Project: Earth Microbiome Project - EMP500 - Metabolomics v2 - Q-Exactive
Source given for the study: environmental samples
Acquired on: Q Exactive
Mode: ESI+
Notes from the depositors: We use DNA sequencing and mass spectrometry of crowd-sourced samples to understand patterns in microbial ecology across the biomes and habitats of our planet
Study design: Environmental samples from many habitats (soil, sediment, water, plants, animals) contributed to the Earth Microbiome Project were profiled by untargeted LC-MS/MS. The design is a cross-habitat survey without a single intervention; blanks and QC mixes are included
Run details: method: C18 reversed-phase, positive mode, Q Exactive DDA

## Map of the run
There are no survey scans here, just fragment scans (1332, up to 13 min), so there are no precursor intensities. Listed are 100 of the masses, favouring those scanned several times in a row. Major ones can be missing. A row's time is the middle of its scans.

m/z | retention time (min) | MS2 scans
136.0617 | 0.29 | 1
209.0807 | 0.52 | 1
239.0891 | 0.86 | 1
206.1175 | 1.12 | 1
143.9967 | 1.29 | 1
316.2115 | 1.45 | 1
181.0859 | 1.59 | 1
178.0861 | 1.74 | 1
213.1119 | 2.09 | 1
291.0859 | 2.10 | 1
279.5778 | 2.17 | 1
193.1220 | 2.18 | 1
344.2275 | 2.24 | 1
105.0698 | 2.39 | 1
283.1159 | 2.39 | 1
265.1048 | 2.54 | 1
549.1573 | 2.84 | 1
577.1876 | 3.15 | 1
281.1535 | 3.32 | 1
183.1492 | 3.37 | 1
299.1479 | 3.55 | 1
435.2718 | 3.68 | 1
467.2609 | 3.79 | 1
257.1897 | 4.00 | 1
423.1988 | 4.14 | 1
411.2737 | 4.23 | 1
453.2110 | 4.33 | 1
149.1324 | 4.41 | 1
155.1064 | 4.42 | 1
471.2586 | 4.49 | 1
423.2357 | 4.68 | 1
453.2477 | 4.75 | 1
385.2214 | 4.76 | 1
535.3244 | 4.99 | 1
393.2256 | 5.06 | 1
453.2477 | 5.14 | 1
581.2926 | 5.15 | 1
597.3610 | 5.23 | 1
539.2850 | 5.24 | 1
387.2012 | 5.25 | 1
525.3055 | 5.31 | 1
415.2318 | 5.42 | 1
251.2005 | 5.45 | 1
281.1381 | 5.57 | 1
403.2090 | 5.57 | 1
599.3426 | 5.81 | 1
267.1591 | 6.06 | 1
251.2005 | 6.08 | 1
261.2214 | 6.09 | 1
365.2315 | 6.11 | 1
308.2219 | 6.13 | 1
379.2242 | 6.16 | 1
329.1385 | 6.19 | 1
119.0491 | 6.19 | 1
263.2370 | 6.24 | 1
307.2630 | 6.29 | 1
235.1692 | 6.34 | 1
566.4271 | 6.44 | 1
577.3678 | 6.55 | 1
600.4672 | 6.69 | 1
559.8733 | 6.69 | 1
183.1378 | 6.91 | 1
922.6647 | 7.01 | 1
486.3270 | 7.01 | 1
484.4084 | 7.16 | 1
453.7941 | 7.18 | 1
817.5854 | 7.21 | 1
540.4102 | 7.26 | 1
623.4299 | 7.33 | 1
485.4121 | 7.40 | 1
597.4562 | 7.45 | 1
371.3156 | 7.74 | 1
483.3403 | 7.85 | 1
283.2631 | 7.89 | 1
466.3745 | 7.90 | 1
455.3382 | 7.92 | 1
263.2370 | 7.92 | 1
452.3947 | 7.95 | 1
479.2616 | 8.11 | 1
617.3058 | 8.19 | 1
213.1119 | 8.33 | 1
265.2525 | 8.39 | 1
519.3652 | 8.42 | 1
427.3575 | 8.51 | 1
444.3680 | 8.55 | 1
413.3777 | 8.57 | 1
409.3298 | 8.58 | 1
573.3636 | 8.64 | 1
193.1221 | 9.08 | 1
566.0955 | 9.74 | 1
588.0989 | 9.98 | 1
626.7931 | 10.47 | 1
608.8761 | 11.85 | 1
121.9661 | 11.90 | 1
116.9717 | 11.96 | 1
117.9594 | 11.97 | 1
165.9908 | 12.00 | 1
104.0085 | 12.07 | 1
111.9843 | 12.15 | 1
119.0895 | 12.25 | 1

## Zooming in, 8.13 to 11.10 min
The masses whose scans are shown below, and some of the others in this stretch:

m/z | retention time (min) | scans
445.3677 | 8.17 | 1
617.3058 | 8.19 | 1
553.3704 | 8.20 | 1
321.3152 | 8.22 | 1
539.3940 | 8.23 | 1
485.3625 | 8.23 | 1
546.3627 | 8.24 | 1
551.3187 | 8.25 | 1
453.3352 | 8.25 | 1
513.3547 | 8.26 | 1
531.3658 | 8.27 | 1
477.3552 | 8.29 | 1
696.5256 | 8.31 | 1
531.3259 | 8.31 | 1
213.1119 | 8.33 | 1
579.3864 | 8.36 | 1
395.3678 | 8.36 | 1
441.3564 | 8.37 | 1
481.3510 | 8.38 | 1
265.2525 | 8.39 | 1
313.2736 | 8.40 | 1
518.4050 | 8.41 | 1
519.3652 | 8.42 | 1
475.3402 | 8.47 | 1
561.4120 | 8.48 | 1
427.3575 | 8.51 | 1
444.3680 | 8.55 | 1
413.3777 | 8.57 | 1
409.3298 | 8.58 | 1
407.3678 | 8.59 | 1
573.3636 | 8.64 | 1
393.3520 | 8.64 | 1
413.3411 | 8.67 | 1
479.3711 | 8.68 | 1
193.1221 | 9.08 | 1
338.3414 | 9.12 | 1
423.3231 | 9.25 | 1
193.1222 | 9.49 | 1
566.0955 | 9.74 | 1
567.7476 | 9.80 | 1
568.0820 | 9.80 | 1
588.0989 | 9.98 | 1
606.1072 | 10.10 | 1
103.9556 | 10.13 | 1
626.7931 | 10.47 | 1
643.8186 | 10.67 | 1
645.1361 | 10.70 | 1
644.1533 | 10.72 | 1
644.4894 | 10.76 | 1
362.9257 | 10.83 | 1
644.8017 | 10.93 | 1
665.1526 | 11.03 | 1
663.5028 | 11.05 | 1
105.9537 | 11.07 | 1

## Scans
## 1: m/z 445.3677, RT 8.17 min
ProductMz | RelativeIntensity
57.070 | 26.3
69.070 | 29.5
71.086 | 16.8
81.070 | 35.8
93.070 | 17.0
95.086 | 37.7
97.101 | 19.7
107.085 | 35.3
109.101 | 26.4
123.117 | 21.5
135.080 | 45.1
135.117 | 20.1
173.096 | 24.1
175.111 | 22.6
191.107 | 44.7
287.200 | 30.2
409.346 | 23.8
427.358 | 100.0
Ion C29H49O3+, likely [M+H]+ of C29H48O3; structure open. Confidence 0.95. Likely class: Steroids and steroid derivatives.
Assigned peaks:
- 57.070 C4H9+
- 69.070 C5H9+
- 71.086 C5H11+
- 81.070 C6H9+
- 93.070 C7H9+
- 95.086 C7H11+
- 97.101 C7H13+
- 107.085 C8H11+
- 109.101 C8H13+
- 123.117 C9H15+
- 135.080 C9H11O+
- 135.117 C10H15+
- 173.096 C12H13O+
- 175.111 C12H15O+
- 191.107 C12H15O2+
- 287.200 C19H27O2+
- 409.346 C29H45O+ (loss of 2 H2O)
- 427.358 C29H47O2+ (loss of H2O)

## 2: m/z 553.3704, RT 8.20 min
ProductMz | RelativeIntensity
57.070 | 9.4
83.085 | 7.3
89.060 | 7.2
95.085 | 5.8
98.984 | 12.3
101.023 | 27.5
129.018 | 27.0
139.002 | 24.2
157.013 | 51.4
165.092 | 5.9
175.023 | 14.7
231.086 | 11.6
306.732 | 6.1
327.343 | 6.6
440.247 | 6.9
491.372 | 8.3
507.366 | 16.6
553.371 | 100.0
Precursor loses CH2O2 to 507.366. Candidate ion formulas, none certain: C29H54NaO8+, score 0.59. Top candidate: [M+Na]+ of C29H54O8. Under C29H54NaO8+: assigned ions: 507.366 C28H52NaO6+, 231.086 C10H15O6+, 175.023 C6H7O6+, 157.013 C6H5O5+, 129.018 C5H5O4+, 101.023 C4H5O3+, 95.085 C7H11+, 83.085 C6H11+, 57.070 C4H9+. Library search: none.

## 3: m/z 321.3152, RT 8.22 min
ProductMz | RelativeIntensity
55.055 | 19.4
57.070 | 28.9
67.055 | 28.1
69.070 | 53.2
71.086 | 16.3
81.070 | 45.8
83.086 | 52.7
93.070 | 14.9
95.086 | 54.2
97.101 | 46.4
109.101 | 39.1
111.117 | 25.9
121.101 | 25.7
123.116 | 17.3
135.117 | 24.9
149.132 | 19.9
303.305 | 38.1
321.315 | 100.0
Ion C22H41O+, likely [M+H-H2O]+ of C22H42O2; structure open. Confidence 0.86. Likely class: Fatty Acyls.
Assigned peaks:
- 55.055 C4H7+
- 57.070 C4H9+
- 67.055 C5H7+
- 69.070 C5H9+
- 71.086 C5H11+
- 81.070 C6H9+
- 83.086 C6H11+
- 93.070 C7H9+
- 95.086 C7H11+
- 97.101 C7H13+
- 109.101 C8H13+
- 111.117 C8H15+
- 121.101 C9H13+
- 123.116 C9H15+
- 135.117 C10H15+
- 149.132 C11H17+
- 303.305 C22H39+ (loss of H2O)
- 321.315 precursor

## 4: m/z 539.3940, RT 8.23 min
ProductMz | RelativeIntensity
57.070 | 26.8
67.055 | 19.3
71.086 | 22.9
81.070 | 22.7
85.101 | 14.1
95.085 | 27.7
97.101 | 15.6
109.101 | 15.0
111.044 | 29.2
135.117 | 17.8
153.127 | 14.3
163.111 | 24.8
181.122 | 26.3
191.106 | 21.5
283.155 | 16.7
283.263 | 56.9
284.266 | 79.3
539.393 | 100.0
Ion formula C31H55O7+; adduct and structure open. A better scan would help confirm this. Confidence 0.91.
Assigned peaks:
- 57.070 C4H9+
- 67.055 C5H7+
- 71.086 C5H11+
- 81.070 C6H9+
- 85.101 C6H13+
- 95.085 C7H11+
- 97.101 C7H13+
- 109.101 C8H13+
- 111.044 C6H7O2+
- 135.117 C10H15+
- 153.127 C10H17O+
- 163.111 C11H15O+
- 181.122 C11H17O2+
- 191.106 C12H15O2+
- 283.263 C18H35O2+
- 539.393 precursor

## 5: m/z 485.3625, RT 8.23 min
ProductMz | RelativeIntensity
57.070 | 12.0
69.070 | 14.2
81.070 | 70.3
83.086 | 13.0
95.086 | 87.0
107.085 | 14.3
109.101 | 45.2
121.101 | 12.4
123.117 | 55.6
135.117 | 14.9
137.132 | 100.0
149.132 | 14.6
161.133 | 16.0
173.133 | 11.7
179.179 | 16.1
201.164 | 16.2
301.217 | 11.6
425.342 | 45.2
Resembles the [M+H-H2O]+ spectrum of Betulinic Acid (C=C(C)C1CCC2(C(=O)O)CCC3(C)C(CCC4C5(C)CCC(O)C(C)(C)C5CCC43C)C12, m/z 439.3571); the precursor differs by +CH2O2. That gives C31H49O4+. The link is tentative.
Assigned peaks:
- 57.070 C4H9+
- 69.070 C5H9+
- 81.070 C6H9+
- 83.086 C6H11+
- 95.086 C7H11+
- 107.085 C8H11+
- 109.101 C8H13+
- 121.101 C9H13+
- 123.117 C9H15+
- 135.117 C10H15+
- 137.132 C10H17+
- 149.132 C11H17+
- 161.133 C12H17+
- 173.133 C13H17+
- 179.179 C13H23+
- 201.164 C15H21+

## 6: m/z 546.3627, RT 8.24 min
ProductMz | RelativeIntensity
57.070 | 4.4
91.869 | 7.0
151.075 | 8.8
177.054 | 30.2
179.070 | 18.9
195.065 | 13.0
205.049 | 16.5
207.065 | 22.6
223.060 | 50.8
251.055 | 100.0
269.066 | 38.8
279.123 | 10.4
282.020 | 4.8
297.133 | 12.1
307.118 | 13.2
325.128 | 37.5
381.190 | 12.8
Ion C28H52NO9+, likely [M+NH4]+ of C28H48O9; structure open. Confidence 0.86.
Assigned peaks:
- 57.070 C4H9+
- 151.075 C9H11O2+
- 177.054 C10H9O3+
- 179.070 C10H11O3+
- 195.065 C10H11O4+
- 205.049 C11H9O4+
- 207.065 C11H11O4+
- 223.060 C11H11O5+
- 251.055 C12H11O6+
- 269.066 C12H13O7+
- 279.123 C15H19O5+
- 297.133 C15H21O6+

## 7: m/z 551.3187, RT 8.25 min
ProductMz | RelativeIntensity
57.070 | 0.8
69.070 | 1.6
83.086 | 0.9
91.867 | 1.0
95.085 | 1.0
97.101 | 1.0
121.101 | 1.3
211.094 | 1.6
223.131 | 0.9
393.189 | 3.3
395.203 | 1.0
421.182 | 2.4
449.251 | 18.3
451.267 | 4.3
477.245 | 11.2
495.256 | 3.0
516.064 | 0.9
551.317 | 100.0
Comes out with scan 6, and together they fit one molecule, C28H48O9, as [M+NH4]+ there and [M+Na]+ here. The ion is then C28H48NaO9+.
Assigned peaks:
- 57.070 C4H9+
- 69.070 C5H9+
- 83.086 C6H11+
- 95.085 C7H11+
- 97.101 C7H13+
- 121.101 C9H13+
- 211.094 C9H16NaO4+
- 223.131 C11H20NaO3+
- 393.189 C19H30NaO7+
- 395.203 C19H32NaO7+
- 421.182 C20H30NaO8+
- 449.251 C23H38NaO7+
- 451.267 C23H40NaO7+
- 477.245 C24H38NaO8+ (loss of C4H10O)
- 495.256 C24H40NaO9+ (loss of C4H8)
- 551.317 precursor

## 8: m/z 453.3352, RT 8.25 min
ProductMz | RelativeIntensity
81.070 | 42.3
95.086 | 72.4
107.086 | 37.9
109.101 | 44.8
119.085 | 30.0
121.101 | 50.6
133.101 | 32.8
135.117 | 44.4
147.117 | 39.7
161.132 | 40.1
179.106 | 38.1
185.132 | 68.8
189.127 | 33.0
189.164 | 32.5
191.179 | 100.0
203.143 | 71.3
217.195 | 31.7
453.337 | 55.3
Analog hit: Trametenolic acid | CC(C)=CCCC(C(=O)O)C1CCC2(C)C3=C(CCC12C)C1(C)CCC(O)C(C)(C)C1CC3 | [M+H-H2O]+ | delta +13.9793 | +O -H2. That gives C30H45O3+. The scaffold is a hypothesis.
Assigned peaks:
- 81.070 C6H9+
- 95.086 C7H11+
- 107.086 C8H11+
- 109.101 C8H13+
- 119.085 C9H11+
- 121.101 C9H13+
- 133.101 C10H13+
- 135.117 C10H15+
- 147.117 C11H15+
- 161.132 C12H17+
- 185.132 C14H17+
- 189.127 C13H17O+
- 189.164 C14H21+
- 191.179 C14H23+
- 203.143 C14H19O+
- 453.337 precursor

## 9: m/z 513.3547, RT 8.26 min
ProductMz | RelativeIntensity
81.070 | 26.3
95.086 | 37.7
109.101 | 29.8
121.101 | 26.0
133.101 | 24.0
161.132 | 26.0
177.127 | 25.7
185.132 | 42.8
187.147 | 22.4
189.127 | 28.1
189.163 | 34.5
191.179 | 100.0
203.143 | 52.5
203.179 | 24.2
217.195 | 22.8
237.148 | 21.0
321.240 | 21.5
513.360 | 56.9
Small ions: 161.132 C12H17+, 133.101 C10H13+, 121.101 C9H13+, 109.101 C8H13+, 95.086 C7H11+, 81.070 C6H9+. Candidate ion formulas, none certain: C30H50NaO5+, score 0.29. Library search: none.

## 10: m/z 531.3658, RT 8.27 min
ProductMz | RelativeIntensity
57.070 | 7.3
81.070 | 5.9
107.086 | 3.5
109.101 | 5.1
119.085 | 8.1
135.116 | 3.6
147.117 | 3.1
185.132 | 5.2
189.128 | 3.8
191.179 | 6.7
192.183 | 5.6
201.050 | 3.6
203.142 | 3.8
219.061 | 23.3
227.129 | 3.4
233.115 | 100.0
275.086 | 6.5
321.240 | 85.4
Small ions: 119.085 C9H11+, 109.101 C8H13+, 81.070 C6H9+, 57.070 C4H9+. No formula scored well. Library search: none.

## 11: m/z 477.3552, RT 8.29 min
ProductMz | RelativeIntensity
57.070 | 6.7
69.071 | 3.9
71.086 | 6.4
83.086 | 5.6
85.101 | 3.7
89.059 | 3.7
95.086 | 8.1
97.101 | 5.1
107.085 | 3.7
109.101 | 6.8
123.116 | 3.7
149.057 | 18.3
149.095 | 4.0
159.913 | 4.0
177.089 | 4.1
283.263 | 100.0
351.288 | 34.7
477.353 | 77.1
Ion formula probably C27H50NaO5+. This spectrum alone may not be enough to confirm it. Confidence 0.61.
Assigned peaks:
- 57.070 C4H9+
- 71.086 C5H11+
- 83.086 C6H11+
- 95.086 C7H11+
- 97.101 C7H13+
- 109.101 C8H13+
- 149.057 C7H10NaO2+
- 177.089 C9H14NaO2+
- 283.263 C18H35O2+
- 351.288 C20H40NaO3+
- 477.353 precursor

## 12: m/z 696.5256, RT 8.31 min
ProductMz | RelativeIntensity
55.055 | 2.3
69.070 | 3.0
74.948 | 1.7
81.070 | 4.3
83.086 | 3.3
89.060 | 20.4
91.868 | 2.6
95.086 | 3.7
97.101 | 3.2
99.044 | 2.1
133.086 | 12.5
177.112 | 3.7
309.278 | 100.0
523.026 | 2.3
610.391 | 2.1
[M+NH4]+ of C36H70O11; a weak lead is CCCCCCCCC=CCCCCCCCC(=O)OCCOCCOCCOCCOCCOCCOCCOCCOCCO or something close to it. Confidence 0.64. Likely class: Fatty Acyls.
Assigned peaks:
- 81.070 C6H9+
- 89.060 C4H9O2+
- 133.086 C6H13O3+
- 309.278 C20H37O2+

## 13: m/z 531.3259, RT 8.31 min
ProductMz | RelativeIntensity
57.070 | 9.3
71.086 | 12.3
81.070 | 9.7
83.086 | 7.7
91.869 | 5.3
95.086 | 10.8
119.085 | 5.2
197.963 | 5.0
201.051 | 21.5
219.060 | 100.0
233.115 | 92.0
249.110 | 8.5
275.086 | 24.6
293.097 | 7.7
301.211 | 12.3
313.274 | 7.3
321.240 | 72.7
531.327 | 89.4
Small ions: 119.085 C9H11+, 95.086 C7H11+, 83.086 C6H11+, 81.070 C6H9+, 71.086 C5H11+, 57.070 C4H9+. No formula scored well. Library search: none.

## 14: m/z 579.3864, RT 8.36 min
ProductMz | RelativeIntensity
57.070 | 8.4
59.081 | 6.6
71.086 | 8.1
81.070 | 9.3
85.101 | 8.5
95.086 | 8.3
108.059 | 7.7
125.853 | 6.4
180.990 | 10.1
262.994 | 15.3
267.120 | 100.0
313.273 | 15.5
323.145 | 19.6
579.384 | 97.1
Ion formula probably C31H56NaO8+.
Assigned peaks:
- 57.070 C4H9+
- 71.086 C5H11+
- 81.070 C6H9+
- 85.101 C6H13+
- 95.086 C7H11+
- 267.120 C12H20NaO5+
- 313.273 C19H37O3+
- 579.384 precursor

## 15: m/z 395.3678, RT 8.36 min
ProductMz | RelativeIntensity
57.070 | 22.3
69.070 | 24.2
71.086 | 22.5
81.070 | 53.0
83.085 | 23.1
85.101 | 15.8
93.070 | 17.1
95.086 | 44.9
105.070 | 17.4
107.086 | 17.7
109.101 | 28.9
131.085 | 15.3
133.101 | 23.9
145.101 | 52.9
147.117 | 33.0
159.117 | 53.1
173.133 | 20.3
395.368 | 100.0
Ion C29H47+, likely [M+H-2H2O]+ of C29H50O2; structure open. Confidence 0.86. Likely class: Steroids and steroid derivatives.
Assigned peaks:
- 57.070 C4H9+
- 69.070 C5H9+
- 71.086 C5H11+
- 81.070 C6H9+
- 83.085 C6H11+
- 85.101 C6H13+
- 93.070 C7H9+
- 95.086 C7H11+
- 105.070 C8H9+
- 107.086 C8H11+
- 109.101 C8H13+
- 131.085 C10H11+
- 133.101 C10H13+
- 145.101 C11H13+
- 147.117 C11H15+
- 159.117 C12H15+
- 173.133 C13H17+
- 395.368 precursor

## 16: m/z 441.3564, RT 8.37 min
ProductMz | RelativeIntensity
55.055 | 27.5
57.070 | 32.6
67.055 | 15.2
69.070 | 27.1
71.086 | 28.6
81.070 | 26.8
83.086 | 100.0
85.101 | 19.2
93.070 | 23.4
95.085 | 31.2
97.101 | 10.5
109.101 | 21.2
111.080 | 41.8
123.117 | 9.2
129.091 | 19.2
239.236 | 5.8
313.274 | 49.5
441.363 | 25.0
Ion formula probably C26H49O5+. This ion alone may not settle the call. Confidence 0.63.
Assigned peaks:
- 55.055 C4H7+
- 57.070 C4H9+
- 67.055 C5H7+
- 69.070 C5H9+
- 71.086 C5H11+
- 81.070 C6H9+
- 83.086 C6H11+
- 85.101 C6H13+
- 93.070 C7H9+
- 95.085 C7H11+
- 97.101 C7H13+
- 109.101 C8H13+
- 111.080 C7H11O+
- 123.117 C9H15+
- 129.091 C7H13O2+
- 239.236 C16H31O+
- 313.274 C19H37O3+

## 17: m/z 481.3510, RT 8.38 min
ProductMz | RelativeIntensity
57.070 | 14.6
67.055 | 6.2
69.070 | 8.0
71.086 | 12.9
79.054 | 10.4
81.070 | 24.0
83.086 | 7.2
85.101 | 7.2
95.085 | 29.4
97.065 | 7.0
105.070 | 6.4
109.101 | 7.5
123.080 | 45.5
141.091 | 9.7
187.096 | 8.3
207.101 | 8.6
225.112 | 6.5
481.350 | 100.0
Ion formula probably C28H49O6+. Confidence 0.55.
Assigned peaks:
- 57.070 C4H9+
- 67.055 C5H7+
- 69.070 C5H9+
- 71.086 C5H11+
- 79.054 C6H7+
- 81.070 C6H9+
- 83.086 C6H11+
- 85.101 C6H13+
- 95.085 C7H11+
- 97.065 C6H9O+
- 105.070 C8H9+
- 109.101 C8H13+
- 123.080 C8H11O+
- 141.091 C8H13O2+
- 187.096 C9H15O4+
- 207.101 C12H15O3+
- 225.112 C12H17O4+
- 481.350 precursor

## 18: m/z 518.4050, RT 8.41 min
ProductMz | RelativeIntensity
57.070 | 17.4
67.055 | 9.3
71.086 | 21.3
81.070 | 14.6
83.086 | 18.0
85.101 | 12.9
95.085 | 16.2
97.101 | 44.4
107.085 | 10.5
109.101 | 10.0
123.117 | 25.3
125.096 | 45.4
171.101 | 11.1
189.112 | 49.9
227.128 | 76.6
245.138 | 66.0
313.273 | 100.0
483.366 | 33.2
Ion formula probably C28H56NO7+.
Assigned peaks:
- 57.070 C4H9+
- 67.055 C5H7+
- 71.086 C5H11+
- 81.070 C6H9+
- 83.086 C6H11+
- 85.101 C6H13+
- 95.085 C7H11+
- 97.101 C7H13+
- 107.085 C8H11+
- 109.101 C8H13+
- 123.117 C9H15+
- 125.096 C8H13O+
- 171.101 C9H15O3+
- 189.112 C9H17O4+
- 227.128 C12H19O4+
- 245.138 C12H21O5+
- 313.273 C19H37O3+
- 483.366 C28H51O6+ (loss of H2O + NH3)

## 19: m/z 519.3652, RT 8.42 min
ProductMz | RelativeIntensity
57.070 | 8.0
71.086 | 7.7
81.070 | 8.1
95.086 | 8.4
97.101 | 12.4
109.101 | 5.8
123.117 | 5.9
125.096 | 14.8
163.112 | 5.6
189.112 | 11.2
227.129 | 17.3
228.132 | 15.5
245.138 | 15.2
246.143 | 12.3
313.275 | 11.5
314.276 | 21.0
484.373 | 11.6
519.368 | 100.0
Small ions: 163.112 C11H15O+, 125.096 C8H13O+, 123.117 C9H15+, 109.101 C8H13+, 97.101 C7H13+, 95.086 C7H11+, 81.070 C6H9+, 71.086 C5H11+. No formula scored well. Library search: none.

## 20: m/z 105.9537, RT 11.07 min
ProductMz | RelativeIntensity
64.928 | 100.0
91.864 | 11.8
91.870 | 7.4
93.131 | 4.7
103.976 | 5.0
Likely inorganic or metal-containing ion. Confidence 0.65.

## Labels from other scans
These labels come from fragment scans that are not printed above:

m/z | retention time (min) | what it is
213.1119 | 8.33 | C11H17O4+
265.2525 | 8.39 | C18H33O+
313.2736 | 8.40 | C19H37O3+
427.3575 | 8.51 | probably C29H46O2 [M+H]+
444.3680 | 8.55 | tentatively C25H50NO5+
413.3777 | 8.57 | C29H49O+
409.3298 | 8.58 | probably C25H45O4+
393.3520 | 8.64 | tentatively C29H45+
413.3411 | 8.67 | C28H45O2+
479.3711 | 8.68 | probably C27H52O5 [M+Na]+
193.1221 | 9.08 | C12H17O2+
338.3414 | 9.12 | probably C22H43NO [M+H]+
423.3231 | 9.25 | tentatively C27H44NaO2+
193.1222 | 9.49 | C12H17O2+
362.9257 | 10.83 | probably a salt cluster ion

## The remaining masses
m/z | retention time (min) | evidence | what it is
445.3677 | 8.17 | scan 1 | probably C29H48O3 [M+H]+
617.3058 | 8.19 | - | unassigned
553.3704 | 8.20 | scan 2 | unassigned
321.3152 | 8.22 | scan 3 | probably C22H42O2 [M+H-H2O]+
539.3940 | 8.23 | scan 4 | probably C31H55O7+
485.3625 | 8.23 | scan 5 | C31H49O4+
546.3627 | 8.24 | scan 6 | probably C28H48O9 [M+NH4]+
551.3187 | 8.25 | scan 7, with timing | probably [M+Na]+ of the molecule that gives 546.3627 (C28H48O9)
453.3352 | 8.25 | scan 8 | C30H45O3+
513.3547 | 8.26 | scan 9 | unassigned
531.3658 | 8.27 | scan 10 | unassigned
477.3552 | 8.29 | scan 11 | tentatively C27H50NaO5+
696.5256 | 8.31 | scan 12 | tentatively CCCCCCCCC=CCCCCCCCC(=O)OCCOCCOCCOCCOCCOCCOCCOCCOCCO or an isomer, C36H70O11 [M+NH4]+, usually a lab contaminant
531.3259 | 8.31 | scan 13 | unassigned
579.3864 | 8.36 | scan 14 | tentatively C31H56NaO8+
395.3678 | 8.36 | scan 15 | probably C29H50O2 [M+H-2H2O]+
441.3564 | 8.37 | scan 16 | tentatively C26H49O5+
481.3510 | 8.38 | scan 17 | tentatively C28H49O6+
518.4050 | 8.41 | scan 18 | tentatively C28H56NO7+
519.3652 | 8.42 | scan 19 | unassigned
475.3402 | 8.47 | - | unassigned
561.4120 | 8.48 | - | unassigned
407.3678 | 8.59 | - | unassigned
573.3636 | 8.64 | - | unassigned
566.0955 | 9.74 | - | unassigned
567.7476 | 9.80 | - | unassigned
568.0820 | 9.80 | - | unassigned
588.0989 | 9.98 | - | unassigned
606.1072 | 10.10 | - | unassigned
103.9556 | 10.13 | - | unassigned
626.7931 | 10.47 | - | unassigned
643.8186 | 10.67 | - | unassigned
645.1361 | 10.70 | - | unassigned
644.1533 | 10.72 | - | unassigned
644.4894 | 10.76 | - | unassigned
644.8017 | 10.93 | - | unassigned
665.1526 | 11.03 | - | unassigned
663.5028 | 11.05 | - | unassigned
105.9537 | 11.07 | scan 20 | probably an inorganic or metal-containing ion

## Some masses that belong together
- At 8.24 min, 2 masses probably come from one molecule, C28H48O9: 546.3627 [M+NH4]+ and 551.3187 [M+Na]+.